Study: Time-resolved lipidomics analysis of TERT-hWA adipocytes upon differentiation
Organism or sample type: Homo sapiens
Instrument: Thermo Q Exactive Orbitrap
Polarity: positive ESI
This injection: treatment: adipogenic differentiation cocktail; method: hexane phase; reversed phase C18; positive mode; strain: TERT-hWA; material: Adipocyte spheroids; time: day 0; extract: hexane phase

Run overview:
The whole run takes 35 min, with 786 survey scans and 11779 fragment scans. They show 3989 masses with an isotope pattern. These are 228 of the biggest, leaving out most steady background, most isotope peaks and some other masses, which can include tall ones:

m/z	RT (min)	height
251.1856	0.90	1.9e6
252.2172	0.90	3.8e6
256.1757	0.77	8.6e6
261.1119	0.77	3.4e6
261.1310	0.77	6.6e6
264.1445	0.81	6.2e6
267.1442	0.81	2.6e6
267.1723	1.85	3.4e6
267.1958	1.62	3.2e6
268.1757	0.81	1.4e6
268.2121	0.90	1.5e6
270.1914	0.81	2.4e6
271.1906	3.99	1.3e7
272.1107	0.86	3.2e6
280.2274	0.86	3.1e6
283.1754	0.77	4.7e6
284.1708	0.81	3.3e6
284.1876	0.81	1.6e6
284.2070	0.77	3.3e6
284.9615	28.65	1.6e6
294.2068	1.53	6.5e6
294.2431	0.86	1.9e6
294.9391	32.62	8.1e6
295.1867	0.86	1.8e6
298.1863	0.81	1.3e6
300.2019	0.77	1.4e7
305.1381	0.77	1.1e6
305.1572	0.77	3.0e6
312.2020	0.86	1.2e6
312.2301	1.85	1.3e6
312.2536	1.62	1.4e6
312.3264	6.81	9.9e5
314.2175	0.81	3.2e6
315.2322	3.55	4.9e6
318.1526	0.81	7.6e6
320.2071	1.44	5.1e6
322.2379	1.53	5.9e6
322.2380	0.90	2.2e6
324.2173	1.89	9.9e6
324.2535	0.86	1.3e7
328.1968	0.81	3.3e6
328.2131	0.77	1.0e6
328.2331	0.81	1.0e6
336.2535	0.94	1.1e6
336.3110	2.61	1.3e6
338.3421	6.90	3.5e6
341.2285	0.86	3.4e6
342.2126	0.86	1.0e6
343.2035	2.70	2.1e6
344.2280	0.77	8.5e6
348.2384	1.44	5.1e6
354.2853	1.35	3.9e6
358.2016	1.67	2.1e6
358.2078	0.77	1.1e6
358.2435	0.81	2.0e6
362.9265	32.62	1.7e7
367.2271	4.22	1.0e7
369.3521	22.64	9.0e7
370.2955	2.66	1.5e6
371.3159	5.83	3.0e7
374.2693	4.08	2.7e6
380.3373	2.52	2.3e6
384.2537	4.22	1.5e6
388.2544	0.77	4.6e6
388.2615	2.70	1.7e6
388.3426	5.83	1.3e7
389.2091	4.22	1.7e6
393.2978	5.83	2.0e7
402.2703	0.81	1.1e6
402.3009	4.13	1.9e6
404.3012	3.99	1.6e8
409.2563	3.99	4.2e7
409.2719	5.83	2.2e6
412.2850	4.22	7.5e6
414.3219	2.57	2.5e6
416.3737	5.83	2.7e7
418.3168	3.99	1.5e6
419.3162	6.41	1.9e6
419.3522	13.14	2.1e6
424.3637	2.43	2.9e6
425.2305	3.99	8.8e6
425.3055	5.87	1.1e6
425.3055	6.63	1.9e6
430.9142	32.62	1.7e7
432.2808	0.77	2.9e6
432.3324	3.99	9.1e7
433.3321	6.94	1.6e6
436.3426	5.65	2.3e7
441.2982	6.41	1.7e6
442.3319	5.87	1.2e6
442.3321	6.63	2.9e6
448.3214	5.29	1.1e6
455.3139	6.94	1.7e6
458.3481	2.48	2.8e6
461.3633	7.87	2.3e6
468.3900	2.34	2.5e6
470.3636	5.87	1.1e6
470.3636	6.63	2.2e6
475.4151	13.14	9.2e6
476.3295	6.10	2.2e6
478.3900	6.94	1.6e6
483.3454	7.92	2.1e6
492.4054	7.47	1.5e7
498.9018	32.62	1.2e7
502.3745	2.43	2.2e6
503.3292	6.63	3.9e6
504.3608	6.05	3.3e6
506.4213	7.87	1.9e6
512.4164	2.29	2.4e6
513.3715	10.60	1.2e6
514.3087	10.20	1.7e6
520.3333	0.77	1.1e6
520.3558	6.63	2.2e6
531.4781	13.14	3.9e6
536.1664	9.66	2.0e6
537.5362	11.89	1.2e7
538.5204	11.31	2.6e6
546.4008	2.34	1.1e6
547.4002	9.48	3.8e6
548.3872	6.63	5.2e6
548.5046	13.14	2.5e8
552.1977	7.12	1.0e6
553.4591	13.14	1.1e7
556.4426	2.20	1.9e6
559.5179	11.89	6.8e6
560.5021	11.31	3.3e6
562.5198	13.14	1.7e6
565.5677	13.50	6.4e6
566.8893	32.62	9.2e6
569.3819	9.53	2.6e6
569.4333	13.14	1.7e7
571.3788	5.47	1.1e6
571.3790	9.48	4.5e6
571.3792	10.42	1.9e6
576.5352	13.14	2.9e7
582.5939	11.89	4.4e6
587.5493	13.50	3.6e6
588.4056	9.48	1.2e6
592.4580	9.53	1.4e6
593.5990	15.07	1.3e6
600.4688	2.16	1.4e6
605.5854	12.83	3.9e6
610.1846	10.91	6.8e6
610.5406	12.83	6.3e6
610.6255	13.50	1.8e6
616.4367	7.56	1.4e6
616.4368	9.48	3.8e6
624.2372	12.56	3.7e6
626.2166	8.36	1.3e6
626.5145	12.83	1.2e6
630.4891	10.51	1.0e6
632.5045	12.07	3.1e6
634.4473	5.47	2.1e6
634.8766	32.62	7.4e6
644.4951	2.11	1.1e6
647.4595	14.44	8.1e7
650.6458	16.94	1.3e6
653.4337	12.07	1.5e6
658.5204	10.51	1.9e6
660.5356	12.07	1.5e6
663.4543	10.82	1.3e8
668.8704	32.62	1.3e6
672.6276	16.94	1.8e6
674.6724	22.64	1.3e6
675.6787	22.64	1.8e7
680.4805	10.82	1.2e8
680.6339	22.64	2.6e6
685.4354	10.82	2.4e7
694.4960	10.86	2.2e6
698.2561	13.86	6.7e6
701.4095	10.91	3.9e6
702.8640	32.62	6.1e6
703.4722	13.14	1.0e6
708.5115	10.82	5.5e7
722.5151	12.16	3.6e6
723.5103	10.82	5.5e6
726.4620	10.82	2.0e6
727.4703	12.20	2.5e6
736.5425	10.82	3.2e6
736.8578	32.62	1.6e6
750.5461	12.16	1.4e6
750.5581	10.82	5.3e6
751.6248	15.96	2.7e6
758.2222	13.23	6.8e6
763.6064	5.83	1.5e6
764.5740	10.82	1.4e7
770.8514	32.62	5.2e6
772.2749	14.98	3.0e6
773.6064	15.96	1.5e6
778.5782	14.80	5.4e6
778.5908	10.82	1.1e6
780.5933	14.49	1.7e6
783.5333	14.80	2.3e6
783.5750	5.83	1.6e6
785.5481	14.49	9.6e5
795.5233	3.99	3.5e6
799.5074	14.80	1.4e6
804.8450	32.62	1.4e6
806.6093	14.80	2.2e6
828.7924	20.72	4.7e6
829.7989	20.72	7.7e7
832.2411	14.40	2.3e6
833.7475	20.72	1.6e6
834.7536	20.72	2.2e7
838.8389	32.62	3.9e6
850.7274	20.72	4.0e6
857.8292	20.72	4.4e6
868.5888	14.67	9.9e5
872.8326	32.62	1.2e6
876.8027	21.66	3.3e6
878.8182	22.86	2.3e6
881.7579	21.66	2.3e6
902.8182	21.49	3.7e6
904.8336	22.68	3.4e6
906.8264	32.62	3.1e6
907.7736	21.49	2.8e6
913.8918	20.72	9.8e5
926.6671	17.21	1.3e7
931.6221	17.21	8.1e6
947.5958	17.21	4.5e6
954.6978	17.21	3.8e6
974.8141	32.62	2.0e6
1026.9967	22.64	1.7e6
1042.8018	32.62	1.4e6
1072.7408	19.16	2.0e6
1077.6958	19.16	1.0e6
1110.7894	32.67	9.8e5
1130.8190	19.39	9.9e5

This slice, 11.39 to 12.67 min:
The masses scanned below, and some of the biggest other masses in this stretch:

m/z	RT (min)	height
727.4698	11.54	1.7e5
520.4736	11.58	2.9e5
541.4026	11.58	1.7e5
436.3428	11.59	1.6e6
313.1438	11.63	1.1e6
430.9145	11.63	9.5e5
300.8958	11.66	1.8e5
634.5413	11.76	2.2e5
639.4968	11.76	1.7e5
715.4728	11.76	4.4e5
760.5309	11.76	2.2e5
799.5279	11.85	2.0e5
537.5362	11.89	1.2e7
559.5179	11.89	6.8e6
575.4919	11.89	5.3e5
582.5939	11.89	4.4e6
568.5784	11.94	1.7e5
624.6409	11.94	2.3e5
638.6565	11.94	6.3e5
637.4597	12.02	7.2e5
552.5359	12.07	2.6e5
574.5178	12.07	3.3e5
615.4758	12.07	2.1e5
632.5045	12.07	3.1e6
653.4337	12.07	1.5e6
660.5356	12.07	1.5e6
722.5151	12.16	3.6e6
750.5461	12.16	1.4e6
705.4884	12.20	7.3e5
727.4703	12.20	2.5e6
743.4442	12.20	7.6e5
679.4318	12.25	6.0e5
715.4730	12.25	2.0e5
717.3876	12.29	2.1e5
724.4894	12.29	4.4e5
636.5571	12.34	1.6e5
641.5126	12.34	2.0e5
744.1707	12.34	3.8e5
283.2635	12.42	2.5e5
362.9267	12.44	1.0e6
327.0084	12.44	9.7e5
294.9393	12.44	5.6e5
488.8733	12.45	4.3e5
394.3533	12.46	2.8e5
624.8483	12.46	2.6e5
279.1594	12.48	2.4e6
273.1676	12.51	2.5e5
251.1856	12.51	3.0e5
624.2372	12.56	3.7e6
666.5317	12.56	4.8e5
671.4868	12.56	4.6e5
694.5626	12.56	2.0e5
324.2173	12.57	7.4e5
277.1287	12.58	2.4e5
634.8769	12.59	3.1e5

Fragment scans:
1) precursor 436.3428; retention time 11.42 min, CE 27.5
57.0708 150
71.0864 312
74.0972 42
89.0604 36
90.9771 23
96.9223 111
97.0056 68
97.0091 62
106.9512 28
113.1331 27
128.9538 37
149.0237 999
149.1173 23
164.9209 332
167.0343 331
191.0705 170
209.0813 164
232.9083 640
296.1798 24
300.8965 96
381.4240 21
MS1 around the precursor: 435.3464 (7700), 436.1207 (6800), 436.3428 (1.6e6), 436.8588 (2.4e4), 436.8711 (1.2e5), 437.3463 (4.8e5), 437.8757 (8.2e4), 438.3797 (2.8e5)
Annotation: Fragment formulas: 191.0705 C11H11O3+, 167.0343 C8H7O4+, 149.0237 C8H5O3+, 71.0864 C5H11+. Tentatively Diisononyl phthalate, CC(C)CCCCCCOC(=O)c1ccccc1C(=O)OCCCCCCC(C)C or a related isomer (C26H42O4, [M+NH4]+). Confidence 0.67. Class: Benzene and substituted derivatives.
Candidates for C26H42O4 [M+NH4]+, with the chance of each:
  Diisononyl phthalate, CC(C)CCCCCCOC(=O)c1ccccc1C(=O)OCCCCCCC(C)C 27%
  3-O-pentadecyl 1-O-propyl benzene-1,3-dicarboxylate, CCCCCCCCCCCCCCCOC(=O)c1cccc(C(=O)OCCC)c1 3%
  Dinonyl phthalate, CCCCCCCCCOC(=O)c1ccccc1C(=O)OCCCCCCCCC 3%
  Octyl decyl phthalate, CCCCCCCCCCOC(=O)c1ccccc1C(=O)OCCCCCCCC 3%
  other 64%

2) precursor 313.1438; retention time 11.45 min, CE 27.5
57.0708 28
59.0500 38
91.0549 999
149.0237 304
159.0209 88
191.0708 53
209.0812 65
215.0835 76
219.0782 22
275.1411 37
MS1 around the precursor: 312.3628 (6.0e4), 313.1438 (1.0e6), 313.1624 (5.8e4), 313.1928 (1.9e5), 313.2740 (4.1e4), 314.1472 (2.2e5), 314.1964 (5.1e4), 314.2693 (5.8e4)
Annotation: [M+H]+ of C19H20O4; probably Benzyl butyl phthalate, CCCCOC(=O)c1ccccc1C(=O)OCc1ccccc1 or a near isomer. Confidence 0.83. Class: Benzene and substituted derivatives.

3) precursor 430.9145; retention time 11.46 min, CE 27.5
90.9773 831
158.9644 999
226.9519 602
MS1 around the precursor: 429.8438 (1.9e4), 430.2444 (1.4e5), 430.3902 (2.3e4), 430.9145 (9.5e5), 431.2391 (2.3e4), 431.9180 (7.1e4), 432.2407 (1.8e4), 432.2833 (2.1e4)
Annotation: Likely salt cluster ion. Confidence 0.84.

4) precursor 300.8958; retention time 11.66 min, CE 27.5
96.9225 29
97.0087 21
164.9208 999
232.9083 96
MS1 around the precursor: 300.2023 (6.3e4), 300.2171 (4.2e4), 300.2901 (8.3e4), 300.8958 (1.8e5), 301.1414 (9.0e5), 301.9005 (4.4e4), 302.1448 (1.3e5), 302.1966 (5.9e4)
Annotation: Likely inorganic or metal-containing ion. Confidence 0.80. The spectrum may be mixed.

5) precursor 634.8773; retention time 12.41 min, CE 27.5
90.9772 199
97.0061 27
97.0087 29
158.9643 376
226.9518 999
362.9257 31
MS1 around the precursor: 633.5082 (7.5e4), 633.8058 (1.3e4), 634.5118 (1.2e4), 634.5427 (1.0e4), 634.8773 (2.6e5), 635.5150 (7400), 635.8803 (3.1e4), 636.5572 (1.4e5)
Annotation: Likely salt cluster ion. Confidence 0.80.

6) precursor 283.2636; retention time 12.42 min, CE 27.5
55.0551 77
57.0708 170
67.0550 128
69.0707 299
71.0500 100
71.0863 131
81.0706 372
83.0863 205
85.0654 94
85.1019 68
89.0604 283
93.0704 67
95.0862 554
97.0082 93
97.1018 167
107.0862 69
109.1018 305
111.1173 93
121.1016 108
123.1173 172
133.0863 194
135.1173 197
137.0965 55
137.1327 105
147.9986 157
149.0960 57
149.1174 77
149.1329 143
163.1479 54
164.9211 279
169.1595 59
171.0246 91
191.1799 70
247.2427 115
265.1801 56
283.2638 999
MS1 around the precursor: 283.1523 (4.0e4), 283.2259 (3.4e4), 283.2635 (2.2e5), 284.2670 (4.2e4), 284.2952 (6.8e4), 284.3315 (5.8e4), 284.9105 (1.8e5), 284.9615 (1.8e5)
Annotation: Neutral losses: 2 H2O to 247.2427. Fragment formulas: 109.1018 C8H13+, 95.0862 C7H11+, 81.0706 C6H9+, 69.0707 C5H9+. C18H35O2+; most likely C18H34O2 as [M+H]+. No structure assigned. Confidence 0.78.

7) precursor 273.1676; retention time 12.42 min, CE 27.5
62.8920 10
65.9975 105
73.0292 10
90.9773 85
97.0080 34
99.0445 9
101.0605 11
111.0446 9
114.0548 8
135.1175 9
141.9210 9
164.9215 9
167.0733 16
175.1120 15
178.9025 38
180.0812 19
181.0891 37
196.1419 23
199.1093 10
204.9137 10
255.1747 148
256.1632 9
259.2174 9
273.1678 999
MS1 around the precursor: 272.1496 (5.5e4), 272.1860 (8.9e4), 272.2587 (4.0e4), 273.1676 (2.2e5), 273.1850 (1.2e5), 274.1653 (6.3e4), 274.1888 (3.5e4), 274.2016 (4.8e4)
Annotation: Composition C12H26NaO5+; not identified further. This ion alone may not settle the call. The spectrum may be mixed.

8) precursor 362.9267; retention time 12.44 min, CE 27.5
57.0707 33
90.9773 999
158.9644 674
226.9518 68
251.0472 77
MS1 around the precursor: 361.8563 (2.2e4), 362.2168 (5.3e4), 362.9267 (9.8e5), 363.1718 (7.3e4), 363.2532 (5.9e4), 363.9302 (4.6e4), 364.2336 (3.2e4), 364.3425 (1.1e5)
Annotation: Likely salt cluster ion. Confidence 0.94.

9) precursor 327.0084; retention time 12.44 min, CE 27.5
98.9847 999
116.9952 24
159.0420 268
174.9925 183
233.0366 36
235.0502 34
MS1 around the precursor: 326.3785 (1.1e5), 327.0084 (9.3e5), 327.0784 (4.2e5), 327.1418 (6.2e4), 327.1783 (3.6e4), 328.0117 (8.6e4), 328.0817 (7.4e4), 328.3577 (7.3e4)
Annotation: Ion formula probably C9H19Cl3O4P+.

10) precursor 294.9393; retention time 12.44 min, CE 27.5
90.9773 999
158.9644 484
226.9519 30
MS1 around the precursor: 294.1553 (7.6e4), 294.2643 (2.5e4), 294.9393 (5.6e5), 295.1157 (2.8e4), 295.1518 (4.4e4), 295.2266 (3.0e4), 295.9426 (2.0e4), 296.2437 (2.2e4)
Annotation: Likely salt cluster ion. Confidence 0.80.

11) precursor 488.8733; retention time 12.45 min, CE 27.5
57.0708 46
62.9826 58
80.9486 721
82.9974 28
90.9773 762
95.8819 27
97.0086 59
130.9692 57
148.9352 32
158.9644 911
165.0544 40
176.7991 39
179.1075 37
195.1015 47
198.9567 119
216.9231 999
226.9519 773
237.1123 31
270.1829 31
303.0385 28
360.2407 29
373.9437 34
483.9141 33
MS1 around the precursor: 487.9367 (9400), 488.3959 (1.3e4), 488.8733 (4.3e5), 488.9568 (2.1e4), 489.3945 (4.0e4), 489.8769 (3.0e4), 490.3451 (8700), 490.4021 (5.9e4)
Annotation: Likely inorganic or metal-containing ion. Confidence 0.80.

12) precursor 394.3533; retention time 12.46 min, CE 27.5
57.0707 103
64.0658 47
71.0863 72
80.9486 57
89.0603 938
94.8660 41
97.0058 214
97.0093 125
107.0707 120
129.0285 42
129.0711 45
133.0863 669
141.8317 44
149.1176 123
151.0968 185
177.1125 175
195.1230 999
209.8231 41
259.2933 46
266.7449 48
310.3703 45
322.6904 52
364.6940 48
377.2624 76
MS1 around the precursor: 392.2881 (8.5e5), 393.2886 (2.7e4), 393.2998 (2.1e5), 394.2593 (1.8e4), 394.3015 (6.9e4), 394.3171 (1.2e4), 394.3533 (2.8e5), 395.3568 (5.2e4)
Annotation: Assigned ions: 195.1230 C8H19O5+, 151.0968 C6H15O4+, 149.1176 C7H17O3+, 107.0707 C4H11O3+, 71.0863 C5H11+, 57.0707 C4H9+. C21H48NO5+; most likely C21H44O5 as [M+NH4]+. No structure assigned. Confidence 0.95.
Candidates for C21H44O5 [M+NH4]+, with the chance of each:
  2-[2-[2-(2-tridecoxyethoxy)ethoxy]ethoxy]ethanol, CCCCCCCCCCCCCOCCOCCOCCOCCO 13%
  2-[2-[2-(2-tridecan-7-yloxyethoxy)ethoxy]ethoxy]ethanol, CCCCCCC(CCCCCC)OCCOCCOCCOCCO 6%
  CCCCCCCCCCCC(C)OCCOCCOCCOCCO (in silico) 4%
  other 77%

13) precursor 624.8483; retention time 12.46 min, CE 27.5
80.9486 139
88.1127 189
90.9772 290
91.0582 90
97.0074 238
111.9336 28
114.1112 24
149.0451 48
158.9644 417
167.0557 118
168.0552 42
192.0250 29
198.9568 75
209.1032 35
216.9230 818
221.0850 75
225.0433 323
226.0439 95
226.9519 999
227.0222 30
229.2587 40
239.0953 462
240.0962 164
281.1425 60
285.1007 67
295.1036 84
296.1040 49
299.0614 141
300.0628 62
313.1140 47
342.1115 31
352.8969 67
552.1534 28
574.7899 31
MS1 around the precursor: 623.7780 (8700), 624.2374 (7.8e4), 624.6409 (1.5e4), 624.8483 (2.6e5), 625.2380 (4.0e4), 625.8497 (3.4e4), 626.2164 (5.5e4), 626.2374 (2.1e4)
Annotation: Likely inorganic or metal-containing ion. Confidence 0.80.

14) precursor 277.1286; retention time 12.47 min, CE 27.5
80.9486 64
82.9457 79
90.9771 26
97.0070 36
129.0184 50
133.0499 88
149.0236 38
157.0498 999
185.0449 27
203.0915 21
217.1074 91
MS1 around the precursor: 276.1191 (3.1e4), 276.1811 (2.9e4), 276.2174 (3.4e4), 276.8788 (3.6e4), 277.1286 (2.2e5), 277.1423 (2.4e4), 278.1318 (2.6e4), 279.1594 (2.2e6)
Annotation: Fragments: 203.0915 C9H15O5+, 157.0498 C7H9O4+, 133.0499 C5H9O4+, 129.0184 C5H5O4+. [M+H]+, C12H20O7, CCOC(=O)CC(O)(CC(=O)OCC)C(=O)OCC, Triethyl citrate [level 2]. (Organic acids and derivatives > Carboxylic acids and derivatives)

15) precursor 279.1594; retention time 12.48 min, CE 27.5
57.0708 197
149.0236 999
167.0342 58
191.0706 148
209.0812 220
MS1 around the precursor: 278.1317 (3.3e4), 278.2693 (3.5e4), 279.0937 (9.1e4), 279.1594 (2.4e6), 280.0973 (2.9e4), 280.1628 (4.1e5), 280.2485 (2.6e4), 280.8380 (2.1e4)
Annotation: C16H23O4+; most likely C16H22O4 as [M+H]+. No structure assigned. Confidence 0.96. Class: Benzene and substituted derivatives.
Candidates for C16H22O4 [M+H]+, with the chance of each:
  2-O-pentan-2-yl 1-O-propyl benzene-1,2-dicarboxylate, CCCOC(=O)c1ccccc1C(=O)OC(C)CCC 6%
  Dibutyl phthalate, CCCCOC(=O)c1ccccc1C(=O)OCCCC 4%
  Diisobutyl phthalate, CC(C)COC(=O)c1ccccc1C(=O)OCC(C)C 3%
  other 87%

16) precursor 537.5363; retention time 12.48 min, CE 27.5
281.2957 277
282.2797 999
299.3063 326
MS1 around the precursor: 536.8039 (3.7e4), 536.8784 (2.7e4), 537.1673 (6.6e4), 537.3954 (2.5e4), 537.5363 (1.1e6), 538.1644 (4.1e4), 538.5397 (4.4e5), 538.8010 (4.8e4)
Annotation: Composition C34H69N2O2+; not identified further. Confidence 1.00. Class: Fatty Acyls.

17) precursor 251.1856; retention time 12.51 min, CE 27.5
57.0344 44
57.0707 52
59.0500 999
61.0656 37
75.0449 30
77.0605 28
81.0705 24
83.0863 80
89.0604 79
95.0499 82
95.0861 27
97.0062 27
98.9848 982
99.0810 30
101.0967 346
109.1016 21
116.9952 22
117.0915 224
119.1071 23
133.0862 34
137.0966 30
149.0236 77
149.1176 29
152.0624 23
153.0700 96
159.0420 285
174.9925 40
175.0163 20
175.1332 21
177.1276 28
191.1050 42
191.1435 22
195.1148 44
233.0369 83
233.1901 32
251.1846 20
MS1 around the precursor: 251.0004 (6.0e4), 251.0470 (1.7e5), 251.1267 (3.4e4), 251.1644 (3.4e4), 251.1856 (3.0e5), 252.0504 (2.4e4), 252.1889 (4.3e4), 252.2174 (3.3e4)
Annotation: Fragments: 117.0915 C6H13O2+, 101.0967 C6H13O+, 95.0499 C6H7O+, 89.0604 C4H9O2+, 83.0863 C6H11+, 59.0500 C3H7O+. C12H27O5+; most likely C12H26O5 as [M+H]+. No structure assigned. Confidence 0.98. Class: Organooxygen compounds.
Candidates for C12H26O5 [M+H]+, with the chance of each:
  Tetrapropylene glycol, CC(O)COC(C)COC(C)COC(C)CO 31%
  1-[2-[2-(2-hydroxypropoxy)propoxy]propoxy]propan-2-ol, CC(O)COCC(C)OCC(C)OCC(C)O 6%
  3-[3-[3-(3-hydroxypropoxy)propoxy]propoxy]propan-1-ol, OCCCOCCCOCCCOCCCO 5%
  CC(O)COC(C)COCC(C)OCC(C)O 3%
  other 55%

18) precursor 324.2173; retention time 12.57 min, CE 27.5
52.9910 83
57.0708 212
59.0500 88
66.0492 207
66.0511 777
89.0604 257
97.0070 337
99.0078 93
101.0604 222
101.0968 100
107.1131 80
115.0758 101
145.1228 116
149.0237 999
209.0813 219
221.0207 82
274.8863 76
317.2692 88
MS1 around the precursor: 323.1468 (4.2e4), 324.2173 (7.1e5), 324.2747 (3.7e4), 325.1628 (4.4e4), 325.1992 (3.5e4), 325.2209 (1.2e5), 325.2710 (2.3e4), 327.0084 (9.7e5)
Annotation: Composition C18H30NO4+; not identified further. Confidence 0.94. Class: Benzene and substituted derivatives.
Candidates for C18H26O4 [M+NH4]+, with the chance of each:
  2-O-heptyl 1-O-propyl benzene-1,2-dicarboxylate, CCCCCCCOC(=O)c1ccccc1C(=O)OCCC 13%
  2-O-heptan-2-yl 1-O-propyl benzene-1,2-dicarboxylate, CCCCCC(C)OC(=O)c1ccccc1C(=O)OCCC 4%
  4-O-heptyl 1-O-propyl benzene-1,4-dicarboxylate, CCCCCCCOC(=O)c1ccc(C(=O)OCCC)cc1 3%
  other 80%

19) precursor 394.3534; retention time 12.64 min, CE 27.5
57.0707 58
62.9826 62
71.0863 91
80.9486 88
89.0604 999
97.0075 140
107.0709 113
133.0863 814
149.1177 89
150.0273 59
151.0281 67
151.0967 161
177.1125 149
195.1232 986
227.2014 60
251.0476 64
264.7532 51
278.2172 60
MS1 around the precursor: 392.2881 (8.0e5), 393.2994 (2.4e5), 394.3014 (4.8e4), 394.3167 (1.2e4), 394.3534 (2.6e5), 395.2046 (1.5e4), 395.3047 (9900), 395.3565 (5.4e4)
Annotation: C21H48NO5+; most likely C21H44O5 as [M+NH4]+. No structure assigned. Confidence 0.96. Class: Organooxygen compounds.
Candidates for C21H44O5 [M+NH4]+, with the chance of each:
  2-[2-[2-(2-tridecoxyethoxy)ethoxy]ethoxy]ethanol, CCCCCCCCCCCCCOCCOCCOCCOCCO 13%
  2-[2-[2-(2-tridecan-7-yloxyethoxy)ethoxy]ethoxy]ethanol, CCCCCCC(CCCCCC)OCCOCCOCCOCCO 6%
  CCCCCCCCCCCC(C)OCCOCCOCCOCCO (in silico) 4%
  other 77%

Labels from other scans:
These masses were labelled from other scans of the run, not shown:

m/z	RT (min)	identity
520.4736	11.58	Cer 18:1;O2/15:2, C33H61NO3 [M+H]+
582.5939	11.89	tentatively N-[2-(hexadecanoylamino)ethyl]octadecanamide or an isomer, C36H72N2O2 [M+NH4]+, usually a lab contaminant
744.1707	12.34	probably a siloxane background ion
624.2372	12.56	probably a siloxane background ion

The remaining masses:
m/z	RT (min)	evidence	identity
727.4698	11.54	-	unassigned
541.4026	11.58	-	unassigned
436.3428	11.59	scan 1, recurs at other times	tentatively Diisononyl phthalate or an isomer, C26H42O4 [M+NH4]+, usually a lab contaminant (perhaps background, or a peak's tail)
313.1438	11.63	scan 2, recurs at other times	likely Benzyl butyl phthalate or an isomer, C19H20O4 [M+H]+, usually a lab contaminant (perhaps background, or a peak's tail)
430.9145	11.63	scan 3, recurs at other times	probably a salt cluster ion (perhaps background, or a peak's tail)
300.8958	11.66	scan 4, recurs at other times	probably an inorganic or metal-containing ion (perhaps background, or a peak's tail)
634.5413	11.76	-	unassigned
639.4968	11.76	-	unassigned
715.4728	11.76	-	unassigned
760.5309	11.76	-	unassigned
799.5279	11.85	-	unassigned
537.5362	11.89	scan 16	C34H69N2O2+, which with 559.5179 and 575.4919 fits [M+H]+ of C34H68N2O2
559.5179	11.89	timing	probably [M+Na]+ of the molecule that gives 537.5362 (C34H68N2O2)
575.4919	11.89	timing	probably [M+K]+ of the molecule that gives 537.5362 (C34H68N2O2)
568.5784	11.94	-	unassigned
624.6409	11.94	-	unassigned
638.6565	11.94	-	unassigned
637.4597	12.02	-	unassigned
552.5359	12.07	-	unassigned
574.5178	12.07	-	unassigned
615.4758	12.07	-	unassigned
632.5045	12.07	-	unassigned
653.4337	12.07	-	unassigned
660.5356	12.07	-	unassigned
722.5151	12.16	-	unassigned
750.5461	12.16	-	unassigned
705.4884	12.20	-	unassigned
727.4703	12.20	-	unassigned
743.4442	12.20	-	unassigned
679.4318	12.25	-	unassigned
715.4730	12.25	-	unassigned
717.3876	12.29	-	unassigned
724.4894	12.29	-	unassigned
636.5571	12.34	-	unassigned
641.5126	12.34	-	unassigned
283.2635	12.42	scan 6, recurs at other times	probably C18H34O2 [M+H]+ (perhaps background, or a peak's tail)
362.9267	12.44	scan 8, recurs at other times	probably a salt cluster ion (perhaps background, or a peak's tail)
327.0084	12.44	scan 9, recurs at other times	tentatively C9H19Cl3O4P+ (perhaps background, or a peak's tail)
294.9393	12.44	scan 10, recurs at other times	probably a salt cluster ion (perhaps background, or a peak's tail)
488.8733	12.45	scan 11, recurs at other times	probably an inorganic or metal-containing ion (perhaps background, or a peak's tail)
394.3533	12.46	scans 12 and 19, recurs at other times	probably C21H44O5 [M+NH4]+ (perhaps background, or a peak's tail)
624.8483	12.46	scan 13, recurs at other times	probably an inorganic or metal-containing ion (perhaps background, or a peak's tail)
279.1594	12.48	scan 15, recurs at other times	probably C16H22O4 [M+H]+ (perhaps background, or a peak's tail)
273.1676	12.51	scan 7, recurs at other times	probably C12H26NaO5+ (the spectrum may be mixed) (perhaps background, or a peak's tail)
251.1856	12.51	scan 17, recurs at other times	probably C12H26O5 [M+H]+ (perhaps background, or a peak's tail)
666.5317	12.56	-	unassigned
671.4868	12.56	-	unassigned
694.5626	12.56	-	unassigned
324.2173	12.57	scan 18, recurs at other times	C18H30NO4+ (perhaps background, or a peak's tail)
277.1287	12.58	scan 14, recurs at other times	putatively Triethyl citrate, C12H20O7 [M+H]+, usually a lab contaminant (perhaps background, or a peak's tail)
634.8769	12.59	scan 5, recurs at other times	probably a salt cluster ion (perhaps background, or a peak's tail)

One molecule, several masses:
- At 11.89 min, 3 masses probably come from one molecule, C34H68N2O2: 537.5362 [M+H]+, 559.5179 [M+Na]+ and 575.4919 [M+K]+.